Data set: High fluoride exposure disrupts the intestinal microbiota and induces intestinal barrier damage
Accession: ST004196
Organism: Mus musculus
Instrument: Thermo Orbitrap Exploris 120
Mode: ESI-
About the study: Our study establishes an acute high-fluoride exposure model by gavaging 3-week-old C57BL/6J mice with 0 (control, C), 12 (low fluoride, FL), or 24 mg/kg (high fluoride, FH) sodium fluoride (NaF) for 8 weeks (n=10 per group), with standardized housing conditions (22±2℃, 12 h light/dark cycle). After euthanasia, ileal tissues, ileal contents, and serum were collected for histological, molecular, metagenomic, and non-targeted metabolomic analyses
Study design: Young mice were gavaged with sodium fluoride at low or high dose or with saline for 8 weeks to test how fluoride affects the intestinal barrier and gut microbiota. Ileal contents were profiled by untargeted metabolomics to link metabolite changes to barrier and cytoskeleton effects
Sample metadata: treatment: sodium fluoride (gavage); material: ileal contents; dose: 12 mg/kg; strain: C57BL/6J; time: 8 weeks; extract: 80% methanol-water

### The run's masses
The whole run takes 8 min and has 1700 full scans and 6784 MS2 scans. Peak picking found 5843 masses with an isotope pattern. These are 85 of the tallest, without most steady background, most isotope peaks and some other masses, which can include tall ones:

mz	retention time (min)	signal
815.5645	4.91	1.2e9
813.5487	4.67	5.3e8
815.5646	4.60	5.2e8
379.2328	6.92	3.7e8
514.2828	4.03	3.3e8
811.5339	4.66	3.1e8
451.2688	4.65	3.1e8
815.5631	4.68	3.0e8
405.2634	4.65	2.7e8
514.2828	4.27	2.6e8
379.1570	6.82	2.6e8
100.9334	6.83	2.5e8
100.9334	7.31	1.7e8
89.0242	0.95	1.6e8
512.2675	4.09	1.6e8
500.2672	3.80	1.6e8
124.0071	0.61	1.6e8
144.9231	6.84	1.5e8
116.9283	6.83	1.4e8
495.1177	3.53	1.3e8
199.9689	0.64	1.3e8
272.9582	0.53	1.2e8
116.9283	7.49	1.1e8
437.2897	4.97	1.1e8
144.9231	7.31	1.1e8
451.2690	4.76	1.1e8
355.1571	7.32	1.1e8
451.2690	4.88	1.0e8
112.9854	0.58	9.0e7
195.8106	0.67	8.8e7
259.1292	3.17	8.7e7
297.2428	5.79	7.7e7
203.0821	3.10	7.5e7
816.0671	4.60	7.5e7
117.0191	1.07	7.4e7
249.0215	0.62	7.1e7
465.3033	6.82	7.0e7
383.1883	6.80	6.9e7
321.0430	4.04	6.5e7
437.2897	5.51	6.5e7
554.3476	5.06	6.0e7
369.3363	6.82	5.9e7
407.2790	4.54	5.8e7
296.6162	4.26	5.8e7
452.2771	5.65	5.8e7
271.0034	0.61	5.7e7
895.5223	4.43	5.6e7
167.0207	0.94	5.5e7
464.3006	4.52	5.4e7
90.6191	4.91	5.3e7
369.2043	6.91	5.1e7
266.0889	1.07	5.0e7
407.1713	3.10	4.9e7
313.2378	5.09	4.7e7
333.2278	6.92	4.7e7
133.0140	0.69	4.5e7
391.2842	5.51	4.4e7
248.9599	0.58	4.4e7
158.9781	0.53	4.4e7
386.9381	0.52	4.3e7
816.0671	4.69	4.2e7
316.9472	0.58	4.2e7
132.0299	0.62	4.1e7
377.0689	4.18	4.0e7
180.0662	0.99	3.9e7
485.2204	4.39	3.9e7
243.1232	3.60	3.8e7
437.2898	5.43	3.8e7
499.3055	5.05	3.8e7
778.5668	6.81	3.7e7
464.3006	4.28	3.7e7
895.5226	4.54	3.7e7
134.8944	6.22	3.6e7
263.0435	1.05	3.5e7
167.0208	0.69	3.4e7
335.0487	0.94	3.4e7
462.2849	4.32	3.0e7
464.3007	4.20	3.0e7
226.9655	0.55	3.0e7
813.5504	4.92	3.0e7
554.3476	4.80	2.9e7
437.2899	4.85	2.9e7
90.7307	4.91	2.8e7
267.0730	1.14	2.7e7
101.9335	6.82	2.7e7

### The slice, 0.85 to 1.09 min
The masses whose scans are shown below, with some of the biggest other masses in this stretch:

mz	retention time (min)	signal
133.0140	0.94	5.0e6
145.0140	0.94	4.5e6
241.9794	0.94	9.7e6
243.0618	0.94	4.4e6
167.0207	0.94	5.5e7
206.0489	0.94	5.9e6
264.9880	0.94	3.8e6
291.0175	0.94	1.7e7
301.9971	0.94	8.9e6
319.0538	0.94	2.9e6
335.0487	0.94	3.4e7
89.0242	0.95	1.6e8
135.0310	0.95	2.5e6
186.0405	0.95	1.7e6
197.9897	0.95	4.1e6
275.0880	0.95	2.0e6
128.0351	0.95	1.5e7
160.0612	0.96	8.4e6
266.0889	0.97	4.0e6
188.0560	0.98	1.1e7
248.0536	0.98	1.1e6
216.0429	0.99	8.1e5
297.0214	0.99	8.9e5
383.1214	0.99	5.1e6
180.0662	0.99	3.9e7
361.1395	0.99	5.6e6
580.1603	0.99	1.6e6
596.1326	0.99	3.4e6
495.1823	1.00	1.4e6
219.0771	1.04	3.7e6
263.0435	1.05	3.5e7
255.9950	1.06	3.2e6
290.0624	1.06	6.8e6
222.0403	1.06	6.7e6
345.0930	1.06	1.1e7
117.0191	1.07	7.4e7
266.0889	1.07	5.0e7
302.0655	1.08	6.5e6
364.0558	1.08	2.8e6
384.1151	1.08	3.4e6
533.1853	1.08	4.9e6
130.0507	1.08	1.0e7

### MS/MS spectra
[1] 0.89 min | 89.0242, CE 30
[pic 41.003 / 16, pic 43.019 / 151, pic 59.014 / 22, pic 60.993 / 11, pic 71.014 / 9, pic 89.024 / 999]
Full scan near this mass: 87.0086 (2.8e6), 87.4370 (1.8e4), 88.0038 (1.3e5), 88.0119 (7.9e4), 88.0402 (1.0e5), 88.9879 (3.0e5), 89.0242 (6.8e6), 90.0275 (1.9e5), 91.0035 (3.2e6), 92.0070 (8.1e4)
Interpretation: Ion formula C3H5O3-; adduct and structure open. Estimated probability 1.00.
Fragment ions:
  89.024 = C3H5O3- (precursor)
  71.014 = C3H3O2-
  60.993 = CHO3-
  59.014 = C2H3O2-
  43.019 = C2H3O-
  41.003 = C2HO-

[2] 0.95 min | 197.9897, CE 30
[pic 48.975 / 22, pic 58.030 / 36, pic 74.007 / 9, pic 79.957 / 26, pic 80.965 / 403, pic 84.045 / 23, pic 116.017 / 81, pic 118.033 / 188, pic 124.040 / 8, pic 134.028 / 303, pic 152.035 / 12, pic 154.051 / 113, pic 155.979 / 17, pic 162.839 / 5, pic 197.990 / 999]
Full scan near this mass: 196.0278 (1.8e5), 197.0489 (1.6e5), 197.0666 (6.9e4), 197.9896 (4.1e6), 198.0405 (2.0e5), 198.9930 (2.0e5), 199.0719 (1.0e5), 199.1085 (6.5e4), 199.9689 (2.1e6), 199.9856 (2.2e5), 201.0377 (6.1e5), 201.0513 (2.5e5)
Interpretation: C4H8NO4S2-; most likely C4H9NO4S2 as [M-H]-. No structure assigned. Estimated probability 1.00.
Fragment ions:
  197.990 = C4H8NO4S2- (precursor)
  155.979 = C2H6NO3S2-
  134.028 = C4H8NO2S-
  118.033 = C4H8NOS-
  116.017 = C4H6NOS-
  84.045 = C4H6NO-
  80.965 = HO3S-
  58.030 = C2H4NO-
  48.975 = HOS-
Structure candidates for C4H9NO4S2 [M-H]-, most likely first:
  1-oxo-1-(2-sulfosulfanylethylamino)ethane, CC(=O)NCCSS(=O)(=O)O (in silico), p=20%
  not listed, p=80%

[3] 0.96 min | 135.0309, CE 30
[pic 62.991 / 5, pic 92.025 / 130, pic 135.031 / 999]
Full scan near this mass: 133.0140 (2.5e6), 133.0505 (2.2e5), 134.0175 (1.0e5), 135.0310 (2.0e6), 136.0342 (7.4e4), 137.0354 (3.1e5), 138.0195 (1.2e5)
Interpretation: Ion formula C5H3N4O-; adduct and structure open. Estimated probability 1.00.
Fragment ions:
  135.031 = C5H3N4O- (precursor)
  92.025 = C4H2N3-

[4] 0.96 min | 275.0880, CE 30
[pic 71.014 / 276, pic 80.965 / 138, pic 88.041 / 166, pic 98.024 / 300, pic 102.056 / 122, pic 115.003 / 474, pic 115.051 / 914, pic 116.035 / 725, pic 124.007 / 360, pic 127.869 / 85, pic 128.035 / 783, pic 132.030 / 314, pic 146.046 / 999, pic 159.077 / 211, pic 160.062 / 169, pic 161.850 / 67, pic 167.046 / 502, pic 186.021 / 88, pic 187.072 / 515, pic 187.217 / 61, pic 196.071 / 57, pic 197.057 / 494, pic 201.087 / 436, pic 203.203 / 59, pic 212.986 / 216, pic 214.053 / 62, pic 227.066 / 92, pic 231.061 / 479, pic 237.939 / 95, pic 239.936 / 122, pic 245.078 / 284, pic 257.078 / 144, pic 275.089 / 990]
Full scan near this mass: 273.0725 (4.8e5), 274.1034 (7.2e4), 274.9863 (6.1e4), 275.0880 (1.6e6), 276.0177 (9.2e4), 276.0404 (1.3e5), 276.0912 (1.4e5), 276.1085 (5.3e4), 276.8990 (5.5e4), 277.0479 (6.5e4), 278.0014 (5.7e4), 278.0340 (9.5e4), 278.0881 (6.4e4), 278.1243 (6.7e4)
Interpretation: Ion formula C10H15N2O7-; adduct and structure open. Estimated probability 1.00.
Fragment ions:
  275.089 = C10H15N2O7- (precursor)
  257.078 = C10H13N2O6-
  245.078 = C9H13N2O6-
  231.061 = C8H11N2O6-
  201.087 = C8H13N2O4-
  197.057 = C8H9N2O4-
  187.072 = C7H11N2O4-
  167.046 = C7H7N2O3-
  160.062 = C6H10NO4-
  159.077 = C6H11N2O3-
  146.046 = C5H8NO4-
  132.030 = C4H6NO4-
  128.035 = C5H6NO3-
  116.035 = C4H6NO3-
  115.051 = C4H7N2O2-
  115.003 = C4H3O4-
  102.056 = C4H8NO2-
  98.024 = C4H4NO2-
  88.041 = C3H6NO2-
  71.014 = C3H3O2-

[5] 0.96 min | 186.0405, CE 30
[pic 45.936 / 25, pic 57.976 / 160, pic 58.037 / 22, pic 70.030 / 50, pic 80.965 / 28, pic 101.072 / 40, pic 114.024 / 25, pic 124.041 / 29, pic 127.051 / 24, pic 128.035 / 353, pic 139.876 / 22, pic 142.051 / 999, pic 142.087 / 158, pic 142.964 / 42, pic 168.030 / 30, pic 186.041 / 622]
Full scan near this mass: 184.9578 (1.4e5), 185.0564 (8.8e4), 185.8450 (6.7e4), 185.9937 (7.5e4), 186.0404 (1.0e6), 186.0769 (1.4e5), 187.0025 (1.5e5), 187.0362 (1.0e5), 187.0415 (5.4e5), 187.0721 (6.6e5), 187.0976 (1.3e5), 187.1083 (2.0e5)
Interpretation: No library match. No formula scored well. Losses from the precursor: CO2 to 142.051.

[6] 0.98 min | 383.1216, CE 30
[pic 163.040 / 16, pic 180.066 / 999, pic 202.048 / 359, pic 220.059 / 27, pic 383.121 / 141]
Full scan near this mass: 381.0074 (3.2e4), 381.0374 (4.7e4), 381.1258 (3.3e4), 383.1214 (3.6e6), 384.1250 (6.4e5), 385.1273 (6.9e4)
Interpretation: Ion formula C18H20N2NaO6-; adduct and structure open. This ion alone may not settle the call. Estimated probability 0.97.
Fragment ions:
  383.121 = C18H20N2NaO6- (precursor)
  202.048 = C9H9NNaO3-
  180.066 = C9H10NO3-

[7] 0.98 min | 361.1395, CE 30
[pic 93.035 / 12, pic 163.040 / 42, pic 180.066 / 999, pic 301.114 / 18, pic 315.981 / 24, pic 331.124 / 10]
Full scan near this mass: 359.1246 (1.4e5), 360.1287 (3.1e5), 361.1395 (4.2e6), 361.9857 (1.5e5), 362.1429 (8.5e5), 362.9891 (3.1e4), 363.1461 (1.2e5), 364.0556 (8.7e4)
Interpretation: Ion formula C18H21N2O6-; adduct and structure open. Estimated probability 0.99.
Fragment ions:
  180.066 = C9H10NO3-
  163.040 = C9H7O3-

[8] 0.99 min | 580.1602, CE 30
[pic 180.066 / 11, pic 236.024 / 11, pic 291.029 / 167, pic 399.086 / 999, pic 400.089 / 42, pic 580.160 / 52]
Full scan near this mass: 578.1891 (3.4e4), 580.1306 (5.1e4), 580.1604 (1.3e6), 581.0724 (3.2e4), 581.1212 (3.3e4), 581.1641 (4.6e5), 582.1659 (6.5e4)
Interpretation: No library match. Ranked ion formulas (unconfirmed): C33H26NO9-, score 0.88; C25H30N3O11S-, score 0.12. The first would be C33H27NO9 as [M-H]-.

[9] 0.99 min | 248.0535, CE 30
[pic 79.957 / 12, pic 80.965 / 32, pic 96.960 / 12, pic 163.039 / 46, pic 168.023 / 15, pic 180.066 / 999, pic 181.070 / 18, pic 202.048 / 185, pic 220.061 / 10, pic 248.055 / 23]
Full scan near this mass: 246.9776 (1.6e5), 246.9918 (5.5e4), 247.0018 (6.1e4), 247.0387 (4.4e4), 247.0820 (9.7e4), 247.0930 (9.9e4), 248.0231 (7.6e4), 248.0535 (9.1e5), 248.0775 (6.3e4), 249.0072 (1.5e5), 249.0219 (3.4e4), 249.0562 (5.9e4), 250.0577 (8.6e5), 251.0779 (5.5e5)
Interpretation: Ion formula C10H11NNaO5-; adduct and structure open. This ion alone may not settle the call. Estimated probability 0.93.
Fragment ions:
  248.055 = C10H11NNaO5- (precursor)
  202.048 = C9H9NNaO3-
  180.066 = C9H10NO3-
  163.039 = C9H7O3-

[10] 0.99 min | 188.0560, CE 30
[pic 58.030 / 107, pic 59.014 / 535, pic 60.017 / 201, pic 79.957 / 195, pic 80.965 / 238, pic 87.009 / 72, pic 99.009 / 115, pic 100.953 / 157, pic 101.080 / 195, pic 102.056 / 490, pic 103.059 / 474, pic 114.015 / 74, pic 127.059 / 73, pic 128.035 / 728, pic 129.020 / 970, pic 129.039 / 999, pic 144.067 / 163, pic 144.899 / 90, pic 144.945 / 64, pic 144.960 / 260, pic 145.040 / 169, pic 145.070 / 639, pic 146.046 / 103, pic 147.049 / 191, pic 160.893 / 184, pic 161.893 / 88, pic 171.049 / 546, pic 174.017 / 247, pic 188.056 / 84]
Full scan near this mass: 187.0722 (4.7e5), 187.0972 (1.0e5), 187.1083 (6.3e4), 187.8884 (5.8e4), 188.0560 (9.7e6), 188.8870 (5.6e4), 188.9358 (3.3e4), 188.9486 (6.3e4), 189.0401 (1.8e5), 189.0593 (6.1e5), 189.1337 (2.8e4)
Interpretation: Ion formula C7H10NO5-; adduct and structure open. Some main peaks are unassigned, so the spectrum may be mixed.

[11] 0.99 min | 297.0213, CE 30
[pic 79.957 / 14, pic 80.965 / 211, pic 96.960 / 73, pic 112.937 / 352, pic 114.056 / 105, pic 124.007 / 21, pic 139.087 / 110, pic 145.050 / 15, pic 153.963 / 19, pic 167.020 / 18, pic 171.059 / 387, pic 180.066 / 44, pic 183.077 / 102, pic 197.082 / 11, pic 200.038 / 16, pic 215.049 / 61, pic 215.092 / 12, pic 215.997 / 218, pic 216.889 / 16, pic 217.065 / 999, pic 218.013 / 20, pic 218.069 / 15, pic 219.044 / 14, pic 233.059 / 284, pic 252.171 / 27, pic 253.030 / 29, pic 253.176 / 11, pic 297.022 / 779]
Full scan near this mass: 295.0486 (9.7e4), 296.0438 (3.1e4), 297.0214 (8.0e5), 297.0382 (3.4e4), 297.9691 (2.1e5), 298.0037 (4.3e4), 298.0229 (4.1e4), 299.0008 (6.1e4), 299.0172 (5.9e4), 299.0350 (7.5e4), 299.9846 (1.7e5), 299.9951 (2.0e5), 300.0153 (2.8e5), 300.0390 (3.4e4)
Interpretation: C8H13N2O6S2-; most likely C8H14N2O6S2 as [M-H]-. No structure assigned. Estimated probability 1.00. Likely class: Carboxylic acids and derivatives.
Fragment ions:
  297.022 = C8H13N2O6S2- (precursor)
  233.059 = C8H13N2O4S-
  217.065 = C8H13N2O3S-
  215.997 = C7H6NO5S-
  215.049 = C8H11N2O3S-
  183.077 = C8H11N2O3-
  171.059 = C7H11N2OS-
  139.087 = C7H11N2O-
  114.056 = C5H8NO2-
  112.937 = HO3S2-
  96.960 = HO4S-
  80.965 = HO3S-
Structure candidates for C8H14N2O6S2 [M-H]-, most likely first:
  NC(CSS(=O)(=O)O)C(=O)N1CCCC1C(=O)O (in silico), p=22%
  not listed, p=78%

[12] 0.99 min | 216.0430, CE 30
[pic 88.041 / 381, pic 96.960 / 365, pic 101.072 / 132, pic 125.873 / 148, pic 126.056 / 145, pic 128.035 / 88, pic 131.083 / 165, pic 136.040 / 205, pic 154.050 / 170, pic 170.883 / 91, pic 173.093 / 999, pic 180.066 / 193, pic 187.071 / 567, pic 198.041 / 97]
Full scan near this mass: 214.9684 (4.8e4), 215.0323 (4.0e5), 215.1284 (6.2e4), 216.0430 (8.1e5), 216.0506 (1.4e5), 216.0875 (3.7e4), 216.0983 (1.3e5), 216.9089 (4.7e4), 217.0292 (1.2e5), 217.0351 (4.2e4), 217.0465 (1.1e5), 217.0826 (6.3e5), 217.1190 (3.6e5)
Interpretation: Ion formula C9H11ClNO3-; adduct and structure open. This ion alone may not settle the call. Some main peaks are unassigned, so the spectrum may be mixed.

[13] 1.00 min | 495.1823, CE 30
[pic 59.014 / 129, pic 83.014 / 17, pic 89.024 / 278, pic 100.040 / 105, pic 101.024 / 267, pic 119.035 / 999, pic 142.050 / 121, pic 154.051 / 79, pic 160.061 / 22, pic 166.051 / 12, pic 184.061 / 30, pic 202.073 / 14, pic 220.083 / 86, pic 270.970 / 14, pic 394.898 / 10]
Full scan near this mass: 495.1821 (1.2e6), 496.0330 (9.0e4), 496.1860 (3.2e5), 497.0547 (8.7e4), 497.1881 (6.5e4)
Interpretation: Ion formula C19H31N2O13-; adduct and structure open. Estimated probability 0.94.
Fragment ions:
  220.083 = C8H14NO6-
  154.051 = C7H8NO3-
  142.050 = C6H8NO3-
  119.035 = C4H7O4-
  101.024 = C4H5O3-
  100.040 = C4H6NO2-
  89.024 = C3H5O3-
  59.014 = C2H3O2-

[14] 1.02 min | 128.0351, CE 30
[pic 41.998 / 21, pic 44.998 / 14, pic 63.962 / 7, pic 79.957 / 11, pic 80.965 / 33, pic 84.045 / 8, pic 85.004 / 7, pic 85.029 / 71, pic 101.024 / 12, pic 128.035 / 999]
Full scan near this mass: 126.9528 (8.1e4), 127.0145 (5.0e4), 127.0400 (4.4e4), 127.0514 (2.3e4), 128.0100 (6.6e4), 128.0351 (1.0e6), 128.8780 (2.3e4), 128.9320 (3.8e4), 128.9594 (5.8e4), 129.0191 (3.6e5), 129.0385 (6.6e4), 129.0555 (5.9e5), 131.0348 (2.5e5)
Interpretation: Ion formula C5H6NO3-; adduct and structure open. Possibly formed in the source. Estimated probability 1.00.
Fragment ions:
  128.035 = C5H6NO3- (precursor)
  101.024 = C4H5O3-
  85.029 = C4H5O2-
  84.045 = C4H6NO-
  44.998 = CHO2-
  41.998 = CNO-

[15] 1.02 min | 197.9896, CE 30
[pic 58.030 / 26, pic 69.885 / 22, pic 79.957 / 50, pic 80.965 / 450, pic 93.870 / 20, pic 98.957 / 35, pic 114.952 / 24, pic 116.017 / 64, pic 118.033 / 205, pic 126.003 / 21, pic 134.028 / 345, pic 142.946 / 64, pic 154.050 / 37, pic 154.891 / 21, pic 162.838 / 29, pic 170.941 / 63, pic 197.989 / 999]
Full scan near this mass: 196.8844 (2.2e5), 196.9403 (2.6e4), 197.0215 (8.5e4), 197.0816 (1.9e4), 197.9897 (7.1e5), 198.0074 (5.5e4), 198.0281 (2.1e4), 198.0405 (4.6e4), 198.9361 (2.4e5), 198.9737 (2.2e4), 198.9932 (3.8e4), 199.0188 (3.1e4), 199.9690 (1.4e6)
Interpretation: C4H8NO4S2-; most likely C4H9NO4S2 as [M-H]-. No structure assigned. Estimated probability 0.98. Likely class: Carboxylic acids and derivatives.
Fragment ions:
  197.989 = C4H8NO4S2- (precursor)
  134.028 = C4H8NO2S-
  118.033 = C4H8NOS-
  116.017 = C4H6NOS-
  80.965 = HO3S-
  58.030 = C2H4NO-
Structure candidates for C4H9NO4S2 [M-H]-, most likely first:
  1-oxo-1-(2-sulfosulfanylethylamino)ethane, CC(=O)NCCSS(=O)(=O)O (in silico), p=20%
  not listed, p=80%

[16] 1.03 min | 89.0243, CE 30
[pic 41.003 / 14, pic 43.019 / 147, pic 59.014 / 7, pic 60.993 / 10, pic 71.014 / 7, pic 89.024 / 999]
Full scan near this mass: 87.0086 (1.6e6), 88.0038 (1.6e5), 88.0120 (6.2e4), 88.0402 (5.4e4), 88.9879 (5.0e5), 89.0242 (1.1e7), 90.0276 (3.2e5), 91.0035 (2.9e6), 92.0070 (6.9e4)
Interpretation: Ion formula C3H5O3-; adduct and structure open. Possibly formed in the source. Estimated probability 1.00.
Fragment ions:
  89.024 = C3H5O3- (precursor)
  71.014 = C3H3O2-
  60.993 = CHO3-
  59.014 = C2H3O2-
  43.019 = C2H3O-
  41.003 = C2HO-

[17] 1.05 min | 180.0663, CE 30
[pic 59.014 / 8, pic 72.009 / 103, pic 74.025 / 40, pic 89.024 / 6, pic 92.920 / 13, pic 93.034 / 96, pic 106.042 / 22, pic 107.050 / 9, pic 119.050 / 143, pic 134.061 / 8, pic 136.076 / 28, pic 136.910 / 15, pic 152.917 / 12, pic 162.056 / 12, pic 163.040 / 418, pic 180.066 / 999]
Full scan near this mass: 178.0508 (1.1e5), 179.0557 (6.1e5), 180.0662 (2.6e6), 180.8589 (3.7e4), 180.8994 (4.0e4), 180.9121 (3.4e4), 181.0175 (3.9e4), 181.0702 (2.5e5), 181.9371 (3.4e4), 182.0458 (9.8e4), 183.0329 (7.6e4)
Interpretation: Appears at about the same time as scan 12, and together they fit one molecule, C9H11NO3, as [M+Cl]- there and [M-H]- here. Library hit: Tyrosine; C9H11NO3; [M-H]-; NC(Cc1ccc(O)cc1)C(=O)O. A positional isomer or stereoisomer could give the same spectrum.
Fragment ions:
  180.066 = C9H10NO3- (precursor)
  163.040 = C9H7O3-
  162.056 = C9H8NO2-
  136.076 = C8H10NO-
  134.061 = C8H8NO-
  119.050 = C8H7O-
  107.050 = C7H7O- (*Cc1ccc(O)cc1)
  93.034 = C6H5O- (*c1ccc(O)cc1)
  74.025 = C2H4NO2- glycinate
  72.009 = C2H2NO2-

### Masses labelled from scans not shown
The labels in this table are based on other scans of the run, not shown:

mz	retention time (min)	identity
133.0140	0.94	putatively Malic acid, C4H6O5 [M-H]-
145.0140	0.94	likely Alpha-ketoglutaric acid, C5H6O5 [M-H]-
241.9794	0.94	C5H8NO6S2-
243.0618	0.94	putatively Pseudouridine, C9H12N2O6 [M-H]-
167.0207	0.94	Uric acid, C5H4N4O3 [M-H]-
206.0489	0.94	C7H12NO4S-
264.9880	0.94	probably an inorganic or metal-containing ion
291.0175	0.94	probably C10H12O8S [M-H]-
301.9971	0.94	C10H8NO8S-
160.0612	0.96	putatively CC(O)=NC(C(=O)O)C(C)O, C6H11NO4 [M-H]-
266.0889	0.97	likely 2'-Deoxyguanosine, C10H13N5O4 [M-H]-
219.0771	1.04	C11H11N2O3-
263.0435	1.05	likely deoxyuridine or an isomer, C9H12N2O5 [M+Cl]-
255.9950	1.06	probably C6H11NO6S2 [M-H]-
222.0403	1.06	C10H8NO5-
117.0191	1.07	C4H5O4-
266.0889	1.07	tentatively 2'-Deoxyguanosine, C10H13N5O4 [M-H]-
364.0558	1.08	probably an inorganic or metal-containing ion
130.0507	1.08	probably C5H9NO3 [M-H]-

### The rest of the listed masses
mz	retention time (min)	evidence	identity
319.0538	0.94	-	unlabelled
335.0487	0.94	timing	probably [2M-H]- of the molecule that gives 167.0207 (Uric acid)
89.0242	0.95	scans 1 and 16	C3H5O3-
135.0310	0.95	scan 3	C5H3N4O-
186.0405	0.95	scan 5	unlabelled
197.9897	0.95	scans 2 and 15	probably C4H9NO4S2 [M-H]-
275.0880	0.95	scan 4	C10H15N2O7-
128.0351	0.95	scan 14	C5H6NO3-
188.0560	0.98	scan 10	probably C7H10NO5- (the spectrum may be mixed)
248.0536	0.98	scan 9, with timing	probably [M-H+HCOONa]- of the molecule that gives 180.0662 (putatively Tyrosine)
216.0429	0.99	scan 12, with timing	probably [M+Cl]- of the molecule that gives 180.0662 (putatively Tyrosine)
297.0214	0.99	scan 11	probably C8H14N2O6S2 [M-H]-
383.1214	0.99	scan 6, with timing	probably [2M+Na-2H]- of the molecule that gives 180.0662 (putatively Tyrosine)
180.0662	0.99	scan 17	putatively Tyrosine, C9H11NO3 [M-H]-
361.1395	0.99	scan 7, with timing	probably [2M-H]- of the molecule that gives 180.0662 (putatively Tyrosine)
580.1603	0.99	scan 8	unlabelled
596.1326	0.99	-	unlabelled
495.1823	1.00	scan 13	C19H31N2O13-
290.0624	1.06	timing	probably [M+NO3]- of the molecule that gives 263.0435 (likely deoxyuridine or an isomer)
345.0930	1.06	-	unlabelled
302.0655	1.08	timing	probably [M+Cl]- of the molecule that gives 266.0889 (tentatively 2'-Deoxyguanosine)
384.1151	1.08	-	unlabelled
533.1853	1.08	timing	probably [2M-H]- of the molecule that gives 266.0889 (tentatively 2'-Deoxyguanosine)

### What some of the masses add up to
- At 0.94 min, 2 masses probably come from one molecule, Uric acid (C5H4N4O3): 167.0207 [M-H]- and 335.0487 [2M-H]-.
- At 0.99 min, 5 masses probably come from one molecule, putatively Tyrosine (C9H11NO3): 180.0662 [M-H]-, 216.0429 [M+Cl]-, 248.0536 [M-H+HCOONa]-, 361.1395 [2M-H]- and 383.1214 [2M+Na-2H]-.
- At 1.05 min, 2 masses probably come from one molecule, likely deoxyuridine or an isomer (C9H12N2O5): 263.0435 [M+Cl]- and 290.0624 [M+NO3]-.
- At 1.07 min, 3 masses probably come from one molecule, tentatively 2'-Deoxyguanosine (C10H13N5O4): 266.0889 [M-H]-, 302.0655 [M+Cl]- and 533.1853 [2M-H]-.